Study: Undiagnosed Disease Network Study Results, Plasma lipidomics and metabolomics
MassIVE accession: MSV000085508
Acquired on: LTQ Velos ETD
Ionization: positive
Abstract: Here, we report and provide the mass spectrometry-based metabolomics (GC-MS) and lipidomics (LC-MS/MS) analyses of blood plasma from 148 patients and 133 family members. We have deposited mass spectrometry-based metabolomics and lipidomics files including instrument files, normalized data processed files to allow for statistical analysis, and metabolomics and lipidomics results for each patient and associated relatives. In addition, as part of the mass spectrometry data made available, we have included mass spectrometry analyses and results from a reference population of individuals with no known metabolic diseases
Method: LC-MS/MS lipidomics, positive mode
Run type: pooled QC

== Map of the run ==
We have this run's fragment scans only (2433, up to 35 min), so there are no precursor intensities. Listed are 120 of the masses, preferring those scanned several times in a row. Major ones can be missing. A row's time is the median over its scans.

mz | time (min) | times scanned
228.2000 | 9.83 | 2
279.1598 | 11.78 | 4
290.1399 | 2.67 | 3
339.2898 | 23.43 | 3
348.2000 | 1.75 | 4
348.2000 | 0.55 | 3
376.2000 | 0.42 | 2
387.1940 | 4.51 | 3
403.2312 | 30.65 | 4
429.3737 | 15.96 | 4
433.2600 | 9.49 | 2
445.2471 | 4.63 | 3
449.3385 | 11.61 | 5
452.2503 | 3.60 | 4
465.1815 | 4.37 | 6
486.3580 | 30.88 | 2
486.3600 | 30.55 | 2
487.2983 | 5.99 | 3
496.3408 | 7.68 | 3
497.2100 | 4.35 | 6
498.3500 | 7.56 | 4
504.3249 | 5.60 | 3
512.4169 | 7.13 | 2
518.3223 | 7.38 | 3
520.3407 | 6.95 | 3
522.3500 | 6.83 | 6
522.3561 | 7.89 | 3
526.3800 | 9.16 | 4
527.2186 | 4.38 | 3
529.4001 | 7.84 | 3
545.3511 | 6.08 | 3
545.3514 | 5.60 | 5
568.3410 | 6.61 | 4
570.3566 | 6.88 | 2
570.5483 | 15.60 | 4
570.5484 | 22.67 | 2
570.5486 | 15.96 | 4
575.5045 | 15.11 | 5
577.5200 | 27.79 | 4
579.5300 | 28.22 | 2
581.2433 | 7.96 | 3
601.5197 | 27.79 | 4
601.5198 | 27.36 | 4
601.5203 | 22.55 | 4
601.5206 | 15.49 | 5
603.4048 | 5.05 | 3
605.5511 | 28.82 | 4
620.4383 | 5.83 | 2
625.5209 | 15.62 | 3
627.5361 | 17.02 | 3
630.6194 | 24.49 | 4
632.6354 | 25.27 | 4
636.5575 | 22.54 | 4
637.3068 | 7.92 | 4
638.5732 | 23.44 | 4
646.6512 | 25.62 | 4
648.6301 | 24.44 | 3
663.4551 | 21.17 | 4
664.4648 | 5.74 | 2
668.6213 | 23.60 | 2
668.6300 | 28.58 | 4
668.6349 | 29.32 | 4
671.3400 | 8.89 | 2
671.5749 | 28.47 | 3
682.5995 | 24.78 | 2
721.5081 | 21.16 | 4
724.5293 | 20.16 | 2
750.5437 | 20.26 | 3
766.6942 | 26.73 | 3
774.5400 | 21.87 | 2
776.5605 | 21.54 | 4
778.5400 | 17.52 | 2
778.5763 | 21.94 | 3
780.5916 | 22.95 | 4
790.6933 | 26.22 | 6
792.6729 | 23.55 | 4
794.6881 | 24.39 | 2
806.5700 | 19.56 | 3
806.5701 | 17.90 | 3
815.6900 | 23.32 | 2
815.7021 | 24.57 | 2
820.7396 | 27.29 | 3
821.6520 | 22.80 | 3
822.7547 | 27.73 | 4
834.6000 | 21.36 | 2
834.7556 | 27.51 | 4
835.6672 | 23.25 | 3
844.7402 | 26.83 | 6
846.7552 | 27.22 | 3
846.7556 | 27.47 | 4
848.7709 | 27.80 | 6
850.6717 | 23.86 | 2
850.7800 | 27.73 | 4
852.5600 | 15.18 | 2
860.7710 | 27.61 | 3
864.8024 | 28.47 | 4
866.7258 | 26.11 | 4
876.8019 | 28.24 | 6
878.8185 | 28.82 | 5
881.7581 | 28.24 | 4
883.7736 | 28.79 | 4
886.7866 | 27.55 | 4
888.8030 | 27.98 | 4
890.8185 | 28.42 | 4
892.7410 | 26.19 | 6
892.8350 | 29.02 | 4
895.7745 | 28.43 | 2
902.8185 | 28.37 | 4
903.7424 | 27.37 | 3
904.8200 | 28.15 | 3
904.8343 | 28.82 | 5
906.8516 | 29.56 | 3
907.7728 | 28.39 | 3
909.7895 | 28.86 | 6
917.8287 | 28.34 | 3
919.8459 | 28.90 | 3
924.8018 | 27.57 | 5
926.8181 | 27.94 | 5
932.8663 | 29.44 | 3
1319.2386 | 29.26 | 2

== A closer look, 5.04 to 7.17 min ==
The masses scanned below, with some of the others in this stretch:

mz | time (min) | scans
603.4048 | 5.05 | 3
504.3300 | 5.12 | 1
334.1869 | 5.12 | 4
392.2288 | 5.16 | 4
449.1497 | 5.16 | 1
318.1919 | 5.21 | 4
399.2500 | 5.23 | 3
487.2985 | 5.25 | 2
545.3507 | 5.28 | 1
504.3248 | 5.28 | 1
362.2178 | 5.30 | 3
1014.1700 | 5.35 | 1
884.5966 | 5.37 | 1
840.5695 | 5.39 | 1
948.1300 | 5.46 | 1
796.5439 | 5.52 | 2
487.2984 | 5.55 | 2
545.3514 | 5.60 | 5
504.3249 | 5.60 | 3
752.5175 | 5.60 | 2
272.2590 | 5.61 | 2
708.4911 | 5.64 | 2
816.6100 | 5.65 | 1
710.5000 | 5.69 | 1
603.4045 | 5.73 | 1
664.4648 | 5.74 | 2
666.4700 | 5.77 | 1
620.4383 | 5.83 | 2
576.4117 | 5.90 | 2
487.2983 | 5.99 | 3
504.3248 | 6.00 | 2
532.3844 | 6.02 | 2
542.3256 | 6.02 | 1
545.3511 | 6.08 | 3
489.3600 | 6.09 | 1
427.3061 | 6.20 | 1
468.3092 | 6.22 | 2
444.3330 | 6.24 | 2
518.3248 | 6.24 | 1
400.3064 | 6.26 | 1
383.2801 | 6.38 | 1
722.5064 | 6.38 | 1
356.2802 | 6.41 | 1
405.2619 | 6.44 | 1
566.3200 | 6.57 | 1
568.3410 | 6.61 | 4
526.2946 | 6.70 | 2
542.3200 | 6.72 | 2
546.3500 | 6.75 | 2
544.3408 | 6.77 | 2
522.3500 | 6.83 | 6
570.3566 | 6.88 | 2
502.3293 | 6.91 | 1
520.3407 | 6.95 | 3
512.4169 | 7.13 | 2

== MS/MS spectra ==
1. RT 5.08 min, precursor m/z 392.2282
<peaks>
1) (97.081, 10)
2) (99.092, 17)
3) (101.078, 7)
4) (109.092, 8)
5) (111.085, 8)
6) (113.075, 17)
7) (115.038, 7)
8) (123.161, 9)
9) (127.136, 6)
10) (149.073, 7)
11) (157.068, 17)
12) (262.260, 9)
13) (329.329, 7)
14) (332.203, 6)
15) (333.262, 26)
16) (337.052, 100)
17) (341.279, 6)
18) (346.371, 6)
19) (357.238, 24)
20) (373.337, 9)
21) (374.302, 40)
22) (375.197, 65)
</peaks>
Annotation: Tentative composition C18H34NO8+. A better scan would help confirm this. Much of the strong signal is not assigned to this ion.

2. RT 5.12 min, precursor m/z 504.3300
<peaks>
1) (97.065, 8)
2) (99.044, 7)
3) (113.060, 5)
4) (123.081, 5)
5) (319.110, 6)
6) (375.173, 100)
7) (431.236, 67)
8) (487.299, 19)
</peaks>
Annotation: By mass alone: 113.060 C6H9O2+, 99.044 C5H7O2+.

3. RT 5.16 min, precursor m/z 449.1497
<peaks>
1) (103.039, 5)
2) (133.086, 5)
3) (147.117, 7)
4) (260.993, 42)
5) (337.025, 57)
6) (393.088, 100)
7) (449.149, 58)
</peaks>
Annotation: Ranked ion formulas (unconfirmed): C20H25N4O6S+, score 0.49; C19H31O8P2+, score 0.31; C24H27NaO5P+, score 0.14. Losses from the precursor: C4H8 to 393.088. By mass alone: 147.117 C11H15+, 133.086 C6H13O3+.

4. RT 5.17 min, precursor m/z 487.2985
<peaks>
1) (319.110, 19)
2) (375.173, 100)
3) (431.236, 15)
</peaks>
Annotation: [M+H]+ of C29H43O4P; best candidate, uncertain: CC(C)(C)c1cc2c(c(C(C)(C)C)c1)OP(=O)(O)Oc1c(cc(C(C)(C)C)cc1C(C)(C)C)C2. Class: Organic phosphoric acids and derivatives.
Ranked candidates for C29H43O4P [M+H]+:
CC(C)(C)c1cc2c(c(C(C)(C)C)c1)OP(=O)(O)Oc1c(cc(C(C)(C)C)cc1C(C)(C)C)C2 (54%)
CC(C)(C)c1ccc2c(C(C)(C)C)c1Cc1c(C(C)(C)C)ccc(c1C(C)(C)C)OP(=O)(O)O2 (4%)
COP1(=O)Oc2c(cc(C(C)(C)C)cc2C(C)(C)C)-c2cc(C(C)(C)C)cc(C(C)(C)C)c2O1 (4%)
CC(C)(C)c1cc2c(c(C(C)(C)C)c1)Cc1c(cc(C(C)(C)C)cc1C(C)(C)C)OP(=O)(O)O2 (4%)
other (34%)
Annotated peaks:
m/z 319.110 C17H20O4P+
m/z 375.173 C21H28O4P+
m/z 431.236 C25H36O4P+ (C4H8 lost)

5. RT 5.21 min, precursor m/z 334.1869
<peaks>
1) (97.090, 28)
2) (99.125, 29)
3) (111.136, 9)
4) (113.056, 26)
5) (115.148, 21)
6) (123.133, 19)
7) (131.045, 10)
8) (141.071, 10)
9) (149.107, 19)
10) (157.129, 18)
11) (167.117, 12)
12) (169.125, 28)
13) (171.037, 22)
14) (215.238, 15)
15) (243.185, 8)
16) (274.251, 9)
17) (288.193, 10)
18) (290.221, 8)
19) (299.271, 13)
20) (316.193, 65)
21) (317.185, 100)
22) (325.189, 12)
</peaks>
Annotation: The ion is C15H28NO7+. A better scan would help confirm this.

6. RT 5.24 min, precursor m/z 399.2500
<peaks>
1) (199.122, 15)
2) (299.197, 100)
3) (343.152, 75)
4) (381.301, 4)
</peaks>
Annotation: The ion is C18H40O7P+. A better scan would help confirm this.

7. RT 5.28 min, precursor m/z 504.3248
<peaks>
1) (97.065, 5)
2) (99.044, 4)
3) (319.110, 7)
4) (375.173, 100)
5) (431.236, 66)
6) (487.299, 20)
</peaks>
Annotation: Elutes with scan 4, and the two masses fit one molecule, C29H43O4P, as [M+H]+ there and [M+NH4]+ here. That would make the ion C29H47NO4P+.
Ranked candidates for C29H43O4P [M+NH4]+:
CC(C)(C)c1cc2c(c(C(C)(C)C)c1)OP(=O)(O)Oc1c(cc(C(C)(C)C)cc1C(C)(C)C)C2 (47%)
other (53%)
Annotated peaks:
m/z 97.065 C6H9O+
m/z 319.110 C17H20O4P+
m/z 375.173 C21H28O4P+
m/z 431.236 C25H36O4P+ (C4H11N lost)
m/z 487.299 C29H44O4P+ (NH3 lost)

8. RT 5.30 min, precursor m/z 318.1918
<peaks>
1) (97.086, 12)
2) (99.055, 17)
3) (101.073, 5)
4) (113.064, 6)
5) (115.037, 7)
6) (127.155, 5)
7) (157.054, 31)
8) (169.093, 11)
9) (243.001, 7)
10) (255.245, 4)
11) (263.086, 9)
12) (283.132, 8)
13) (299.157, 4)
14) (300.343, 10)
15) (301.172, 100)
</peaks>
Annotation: The ion is C15H28NO6+. A better scan would help confirm this. Much of the strong signal is not assigned to this ion.

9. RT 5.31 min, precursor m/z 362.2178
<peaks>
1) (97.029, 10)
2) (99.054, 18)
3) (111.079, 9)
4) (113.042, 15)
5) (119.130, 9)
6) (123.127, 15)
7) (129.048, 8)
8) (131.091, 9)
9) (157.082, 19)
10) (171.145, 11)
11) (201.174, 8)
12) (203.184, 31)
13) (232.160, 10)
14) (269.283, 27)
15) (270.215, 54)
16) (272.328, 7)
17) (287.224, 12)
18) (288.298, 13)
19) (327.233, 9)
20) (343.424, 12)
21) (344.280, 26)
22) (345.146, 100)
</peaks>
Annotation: The ion is C17H32NO7+. A better scan would help confirm this. Much of the strong signal is not assigned to this ion.

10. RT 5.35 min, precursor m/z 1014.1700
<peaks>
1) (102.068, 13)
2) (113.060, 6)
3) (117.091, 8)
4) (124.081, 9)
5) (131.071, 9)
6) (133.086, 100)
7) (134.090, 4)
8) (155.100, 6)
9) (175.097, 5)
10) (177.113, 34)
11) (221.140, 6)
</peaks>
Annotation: By mass alone: 133.086 C6H13O3+, 131.071 C6H11O3+, 113.060 C6H9O2+. Possible markers: 133.086 (polyethylene glycol unit).

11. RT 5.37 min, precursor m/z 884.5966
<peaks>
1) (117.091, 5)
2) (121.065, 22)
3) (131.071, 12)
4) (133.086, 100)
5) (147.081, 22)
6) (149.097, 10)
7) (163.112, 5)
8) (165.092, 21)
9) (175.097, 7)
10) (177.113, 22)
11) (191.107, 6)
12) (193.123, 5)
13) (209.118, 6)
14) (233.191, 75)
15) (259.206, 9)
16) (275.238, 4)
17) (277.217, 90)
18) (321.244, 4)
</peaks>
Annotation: Likely formula C44H82O16 ([M+NH4]+, ion C44H86NO16+).
Ranked candidates for C44H82O16 [M+NH4]+:
CC(C)(C)CC(C)(C)c1ccc(OCCOCCOCCOCCOCCOCCOCCOCCOCCOCCOCCOCCOCCOCCOCCO)cc1 (42%)
CCCCCCCCc1ccc(OCCOCCOCCOCCOCCOCCOCCOCCOCCOCCOCCOCCOCCOCCOCCO)cc1 (12%)
other (46%)
Annotated peaks:
m/z 117.091 C6H13O2+
m/z 121.065 C8H9O+
m/z 131.071 C6H11O3+
m/z 133.086 C6H13O3+
m/z 147.081 C10H11O+
m/z 149.097 C10H13O+
m/z 163.112 C11H15O+
m/z 165.092 C10H13O2+
m/z 175.097 C8H15O4+
m/z 177.113 C8H17O4+
m/z 191.107 C12H15O2+
m/z 193.123 C12H17O2+
m/z 209.118 C12H17O3+
m/z 233.191 C16H25O+
m/z 259.206 C18H27O+
m/z 275.238 C19H31O+
m/z 277.217 C18H29O2+
m/z 321.244 C20H33O3+

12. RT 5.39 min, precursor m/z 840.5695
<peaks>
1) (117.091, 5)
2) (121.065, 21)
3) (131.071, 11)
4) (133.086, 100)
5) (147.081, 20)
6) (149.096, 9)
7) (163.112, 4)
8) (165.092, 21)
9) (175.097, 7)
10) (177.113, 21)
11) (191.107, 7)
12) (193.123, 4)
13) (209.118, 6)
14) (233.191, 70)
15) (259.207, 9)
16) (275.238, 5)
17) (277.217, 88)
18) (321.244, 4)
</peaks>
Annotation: Likely formula C42H78O15 ([M+NH4]+, ion C42H82NO15+).
Ranked candidates for C42H78O15 [M+NH4]+:
Triton X-100.14, CC(C)(C)CC(C)(C)c1ccc(OCCOCCOCCOCCOCCOCCOCCOCCOCCOCCOCCOCCOCCOCCO)cc1 (45%)
CCCCCCCCc1ccc(OCCOCCOCCOCCOCCOCCOCCOCCOCCOCCOCCOCCOCCOCCO)cc1 (15%)
other (40%)
Annotated peaks:
m/z 117.091 C6H13O2+
m/z 121.065 C8H9O+
m/z 131.071 C6H11O3+
m/z 133.086 C6H13O3+
m/z 147.081 C10H11O+
m/z 149.096 C10H13O+
m/z 163.112 C11H15O+
m/z 165.092 C10H13O2+
m/z 175.097 C8H15O4+
m/z 177.113 C8H17O4+
m/z 191.107 C12H15O2+
m/z 193.123 C12H17O2+
m/z 209.118 C12H17O3+
m/z 233.191 C16H25O+
m/z 259.207 C18H27O+
m/z 275.238 C19H31O+
m/z 277.217 C18H29O2+
m/z 321.244 C20H33O3+

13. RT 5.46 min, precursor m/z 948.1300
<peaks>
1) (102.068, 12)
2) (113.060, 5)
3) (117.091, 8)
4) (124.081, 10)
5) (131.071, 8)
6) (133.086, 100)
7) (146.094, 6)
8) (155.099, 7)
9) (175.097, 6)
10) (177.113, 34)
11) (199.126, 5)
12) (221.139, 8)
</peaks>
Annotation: By mass alone: 133.086 C6H13O3+, 131.071 C6H11O3+, 117.091 C6H13O2+. Possible markers: 133.086 (polyethylene glycol unit).

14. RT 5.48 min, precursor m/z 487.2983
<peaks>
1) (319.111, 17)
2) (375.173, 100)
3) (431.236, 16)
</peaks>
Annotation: [M+H]+ of C29H43O4P; best candidate, uncertain: CC(C)(C)c1cc2c(c(C(C)(C)C)c1)OP(=O)(O)Oc1c(cc(C(C)(C)C)cc1C(C)(C)C)C2. Class: Organic phosphoric acids and derivatives.
Ranked candidates for C29H43O4P [M+H]+:
CC(C)(C)c1cc2c(c(C(C)(C)C)c1)OP(=O)(O)Oc1c(cc(C(C)(C)C)cc1C(C)(C)C)C2 (54%)
CC(C)(C)c1ccc2c(C(C)(C)C)c1Cc1c(C(C)(C)C)ccc(c1C(C)(C)C)OP(=O)(O)O2 (4%)
COP1(=O)Oc2c(cc(C(C)(C)C)cc2C(C)(C)C)-c2cc(C(C)(C)C)cc(C(C)(C)C)c2O1 (4%)
CC(C)(C)c1cc2c(c(C(C)(C)C)c1)Cc1c(cc(C(C)(C)C)cc1C(C)(C)C)OP(=O)(O)O2 (4%)
other (34%)
Annotated peaks:
m/z 319.111 C17H20O4P+
m/z 375.173 C21H28O4P+
m/z 431.236 C25H36O4P+ (C4H8 lost)

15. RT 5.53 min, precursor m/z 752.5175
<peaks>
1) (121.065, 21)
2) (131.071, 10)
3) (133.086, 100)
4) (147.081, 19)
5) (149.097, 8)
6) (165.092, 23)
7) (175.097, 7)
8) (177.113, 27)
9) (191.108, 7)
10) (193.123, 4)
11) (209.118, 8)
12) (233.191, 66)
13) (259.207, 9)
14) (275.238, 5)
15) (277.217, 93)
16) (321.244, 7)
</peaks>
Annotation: Tentatively CC(C)(C)CC(C)(C)c1ccc(OCCOCCOCCOCCOCCOCCOCCOCCOCCOCCOCCOCCO)cc1 or a related isomer (C38H70O13, [M+NH4]+).
Ranked candidates for C38H70O13 [M+NH4]+:
CC(C)(C)CC(C)(C)c1ccc(OCCOCCOCCOCCOCCOCCOCCOCCOCCOCCOCCOCCO)cc1 (42%)
CCCCCCCCc1ccc(OCCOCCOCCOCCOCCOCCOCCOCCOCCOCCOCCOCCO)cc1 (17%)
other (41%)
Annotated peaks:
m/z 121.065 C8H9O+
m/z 131.071 C6H11O3+
m/z 133.086 C6H13O3+
m/z 147.081 C10H11O+
m/z 149.097 C10H13O+
m/z 165.092 C10H13O2+
m/z 175.097 C8H15O4+
m/z 177.113 C8H17O4+
m/z 191.108 C12H15O2+
m/z 193.123 C12H17O2+
m/z 209.118 C12H17O3+
m/z 233.191 C16H25O+
m/z 259.207 C18H27O+
m/z 275.238 C19H31O+
m/z 277.217 C18H29O2+
m/z 321.244 C20H33O3+

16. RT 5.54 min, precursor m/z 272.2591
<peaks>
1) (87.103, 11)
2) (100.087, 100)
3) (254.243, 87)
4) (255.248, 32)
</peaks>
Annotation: The ion is C16H34NO2+.

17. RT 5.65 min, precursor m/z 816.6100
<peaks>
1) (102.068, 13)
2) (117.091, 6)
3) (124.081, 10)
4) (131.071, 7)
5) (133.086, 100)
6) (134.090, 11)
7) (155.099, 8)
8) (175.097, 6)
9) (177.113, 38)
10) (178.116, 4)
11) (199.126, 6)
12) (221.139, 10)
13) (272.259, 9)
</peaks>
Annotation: By mass alone: 133.086 C6H13O3+, 131.071 C6H11O3+, 117.091 C6H13O2+. Possible markers: 133.086 (polyethylene glycol unit).

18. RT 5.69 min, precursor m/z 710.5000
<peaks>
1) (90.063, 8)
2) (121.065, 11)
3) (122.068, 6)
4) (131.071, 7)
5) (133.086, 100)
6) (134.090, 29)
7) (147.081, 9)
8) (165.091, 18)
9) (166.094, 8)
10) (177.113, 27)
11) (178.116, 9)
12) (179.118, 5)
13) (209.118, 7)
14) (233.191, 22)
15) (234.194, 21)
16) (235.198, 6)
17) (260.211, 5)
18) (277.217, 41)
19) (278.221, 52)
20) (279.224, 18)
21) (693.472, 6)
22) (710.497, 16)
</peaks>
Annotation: By mass alone: 133.086 C6H13O3+, 131.071 C6H11O3+. Possible markers: 133.086 (polyethylene glycol unit).

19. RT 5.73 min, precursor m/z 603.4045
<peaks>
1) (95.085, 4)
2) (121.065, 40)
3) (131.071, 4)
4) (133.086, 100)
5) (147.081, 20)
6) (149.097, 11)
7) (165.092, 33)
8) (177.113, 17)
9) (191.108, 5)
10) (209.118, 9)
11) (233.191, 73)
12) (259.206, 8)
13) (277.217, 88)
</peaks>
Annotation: Ranked ion formulas (unconfirmed): C39H55O5+, score 0.53; C32H60O8P+, score 0.23. If right, neutral C39H54O5, [M+H]+. Assuming C39H55O5+: fragments: 277.217 C18H29O2+, 259.206 C18H27O+, 233.191 C16H25O+, 209.118 C12H17O3+, 191.108 C12H15O2+, 165.092 C10H13O2+, 149.097 C10H13O+, 147.081 C10H11O+, 131.071 C6H11O3+, 121.065 C8H9O+, 95.085 C7H11+.

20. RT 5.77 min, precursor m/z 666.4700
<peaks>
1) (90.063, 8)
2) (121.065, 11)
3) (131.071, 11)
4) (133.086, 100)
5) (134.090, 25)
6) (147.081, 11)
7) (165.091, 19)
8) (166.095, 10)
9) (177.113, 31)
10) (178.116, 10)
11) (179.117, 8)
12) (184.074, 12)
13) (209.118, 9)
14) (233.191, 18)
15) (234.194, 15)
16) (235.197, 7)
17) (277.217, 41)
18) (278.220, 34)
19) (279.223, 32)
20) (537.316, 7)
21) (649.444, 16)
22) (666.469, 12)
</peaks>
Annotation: Tentative composition C34H66NO11+. What was isolated is the M+2 isotope of that ion.

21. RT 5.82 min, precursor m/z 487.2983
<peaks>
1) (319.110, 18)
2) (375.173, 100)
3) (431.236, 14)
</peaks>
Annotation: [M+H]+ of C29H43O4P; best candidate, uncertain: CC(C)(C)c1cc2c(c(C(C)(C)C)c1)OP(=O)(O)Oc1c(cc(C(C)(C)C)cc1C(C)(C)C)C2.
Ranked candidates for C29H43O4P [M+H]+:
CC(C)(C)c1cc2c(c(C(C)(C)C)c1)OP(=O)(O)Oc1c(cc(C(C)(C)C)cc1C(C)(C)C)C2 (54%)
CC(C)(C)c1ccc2c(C(C)(C)C)c1Cc1c(C(C)(C)C)ccc(c1C(C)(C)C)OP(=O)(O)O2 (4%)
COP1(=O)Oc2c(cc(C(C)(C)C)cc2C(C)(C)C)-c2cc(C(C)(C)C)cc(C(C)(C)C)c2O1 (4%)
CC(C)(C)c1cc2c(c(C(C)(C)C)c1)Cc1c(cc(C(C)(C)C)cc1C(C)(C)C)OP(=O)(O)O2 (4%)
other (34%)
Annotated peaks:
m/z 319.110 C17H20O4P+
m/z 375.173 C21H28O4P+
m/z 431.236 C25H36O4P+ (C4H8 lost)

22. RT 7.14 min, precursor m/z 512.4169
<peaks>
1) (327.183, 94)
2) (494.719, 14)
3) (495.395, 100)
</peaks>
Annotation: The ion is C26H58NO8+. A better scan would help confirm this. Much of the strong signal is not assigned to this ion.

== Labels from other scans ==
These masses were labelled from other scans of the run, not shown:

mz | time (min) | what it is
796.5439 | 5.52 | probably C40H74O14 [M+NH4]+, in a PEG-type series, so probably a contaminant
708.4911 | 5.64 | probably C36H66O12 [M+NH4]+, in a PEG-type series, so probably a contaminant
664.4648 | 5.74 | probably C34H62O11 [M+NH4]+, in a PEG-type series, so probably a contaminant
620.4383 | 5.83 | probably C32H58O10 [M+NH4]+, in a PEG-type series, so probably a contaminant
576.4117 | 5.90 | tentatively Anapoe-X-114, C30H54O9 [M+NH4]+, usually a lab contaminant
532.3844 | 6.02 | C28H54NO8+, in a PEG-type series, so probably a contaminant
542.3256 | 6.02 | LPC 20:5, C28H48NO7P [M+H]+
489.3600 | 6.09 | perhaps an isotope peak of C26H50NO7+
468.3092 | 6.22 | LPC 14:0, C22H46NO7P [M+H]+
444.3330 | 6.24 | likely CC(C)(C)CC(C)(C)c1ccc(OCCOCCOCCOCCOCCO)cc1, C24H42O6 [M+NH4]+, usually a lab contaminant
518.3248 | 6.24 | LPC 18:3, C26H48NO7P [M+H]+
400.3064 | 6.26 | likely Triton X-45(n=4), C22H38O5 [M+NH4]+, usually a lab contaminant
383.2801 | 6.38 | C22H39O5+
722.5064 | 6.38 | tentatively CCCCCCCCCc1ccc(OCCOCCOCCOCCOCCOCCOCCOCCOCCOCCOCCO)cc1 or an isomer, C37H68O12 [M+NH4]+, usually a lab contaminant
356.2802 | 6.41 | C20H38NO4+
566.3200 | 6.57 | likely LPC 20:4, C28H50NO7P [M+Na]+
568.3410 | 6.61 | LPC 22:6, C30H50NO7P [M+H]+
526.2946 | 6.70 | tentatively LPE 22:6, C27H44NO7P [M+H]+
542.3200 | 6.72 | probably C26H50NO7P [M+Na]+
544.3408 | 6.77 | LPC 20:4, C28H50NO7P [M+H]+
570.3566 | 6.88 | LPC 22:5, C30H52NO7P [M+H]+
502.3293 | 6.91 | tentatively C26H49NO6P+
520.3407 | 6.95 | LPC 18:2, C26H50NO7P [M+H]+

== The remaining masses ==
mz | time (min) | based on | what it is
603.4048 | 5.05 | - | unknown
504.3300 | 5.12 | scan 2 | unknown
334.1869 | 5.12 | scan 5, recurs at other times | probably C15H28NO7+ (perhaps background, or a peak's tail)
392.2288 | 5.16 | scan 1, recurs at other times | tentatively C18H34NO8+ (the spectrum may be mixed) (perhaps background, or a peak's tail)
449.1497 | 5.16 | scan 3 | unknown
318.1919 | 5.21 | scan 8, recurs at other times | probably C15H28NO6+ (the spectrum may be mixed) (perhaps background, or a peak's tail)
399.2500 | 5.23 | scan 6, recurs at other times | probably C18H40O7P+ (perhaps background, or a peak's tail)
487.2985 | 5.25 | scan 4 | tentatively CC(C)(C)c1cc2c(c(C(C)(C)C)c1)OP(=O)(O)Oc1c(cc(C(C)(C)C)cc1C(C)(C)C)C2, C29H43O4P [M+H]+, usually a lab contaminant
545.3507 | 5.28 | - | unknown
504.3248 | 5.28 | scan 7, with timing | probably [M+NH4]+ of the molecule that gives 487.2985 (C29H43O4P), usually a lab contaminant
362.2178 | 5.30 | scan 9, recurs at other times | probably C17H32NO7+ (the spectrum may be mixed) (perhaps background, or a peak's tail)
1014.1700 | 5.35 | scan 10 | unknown
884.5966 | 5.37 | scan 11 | probably C44H82O16 [M+NH4]+, in a PEG-type series, so probably a contaminant
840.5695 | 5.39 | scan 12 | probably C42H78O15 [M+NH4]+, in a PEG-type series, so probably a contaminant
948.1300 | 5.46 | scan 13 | unknown
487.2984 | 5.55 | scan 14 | tentatively CC(C)(C)c1cc2c(c(C(C)(C)C)c1)OP(=O)(O)Oc1c(cc(C(C)(C)C)cc1C(C)(C)C)C2, C29H43O4P [M+H]+, usually a lab contaminant
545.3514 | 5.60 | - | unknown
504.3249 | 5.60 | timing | probably [M+NH4]+ of the molecule that gives 487.2984 (C29H43O4P), usually a lab contaminant
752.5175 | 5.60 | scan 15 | tentatively CC(C)(C)CC(C)(C)c1ccc(OCCOCCOCCOCCOCCOCCOCCOCCOCCOCCOCCOCCO)cc1 or an isomer, C38H70O13 [M+NH4]+, usually a lab contaminant
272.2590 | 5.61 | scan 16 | probably C16H34NO2+
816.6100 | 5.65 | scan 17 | unknown
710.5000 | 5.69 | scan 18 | unknown
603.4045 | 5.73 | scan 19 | unknown
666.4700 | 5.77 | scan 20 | perhaps an isotope peak of C34H66NO11+
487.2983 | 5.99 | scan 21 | tentatively CC(C)(C)c1cc2c(c(C(C)(C)C)c1)OP(=O)(O)Oc1c(cc(C(C)(C)C)cc1C(C)(C)C)C2, C29H43O4P [M+H]+, usually a lab contaminant
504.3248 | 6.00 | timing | probably [M+NH4]+ of the molecule that gives 487.2983 (C29H43O4P), usually a lab contaminant
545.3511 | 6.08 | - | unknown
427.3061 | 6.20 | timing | probably [M+H]+ of the molecule that gives 444.3330 (likely CC(C)(C)CC(C)(C)c1ccc(OCCOCCOCCOCCOCCO)cc1), usually a lab contaminant
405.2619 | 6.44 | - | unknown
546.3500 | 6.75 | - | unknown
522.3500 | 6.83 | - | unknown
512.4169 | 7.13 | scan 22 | probably C26H58NO8+ (the spectrum may be mixed)

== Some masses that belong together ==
- At 5.25 min, 2 masses probably come from one molecule, tentatively CC(C)(C)c1cc2c(c(C(C)(C)C)c1)OP(=O)(O)Oc1c(cc(C(C)(C)C)cc1C(C)(C)C)C2 (C29H43O4P), usually a lab contaminant: 487.2985 [M+H]+ and 504.3248 [M+NH4]+.
- At 5.55 min, 2 masses probably come from one molecule, tentatively CC(C)(C)c1cc2c(c(C(C)(C)C)c1)OP(=O)(O)Oc1c(cc(C(C)(C)C)cc1C(C)(C)C)C2 (C29H43O4P), usually a lab contaminant: 487.2984 [M+H]+ and 504.3249 [M+NH4]+.
- At 5.99 min, 2 masses probably come from one molecule, tentatively CC(C)(C)c1cc2c(c(C(C)(C)C)c1)OP(=O)(O)Oc1c(cc(C(C)(C)C)cc1C(C)(C)C)C2 (C29H43O4P), usually a lab contaminant: 487.2983 [M+H]+ and 504.3248 [M+NH4]+.
- At 6.24 min, 2 masses probably come from one molecule, likely CC(C)(C)CC(C)(C)c1ccc(OCCOCCOCCOCCOCCO)cc1 (C24H42O6), usually a lab contaminant: 444.3330 [M+NH4]+ and 427.3061 [M+H]+.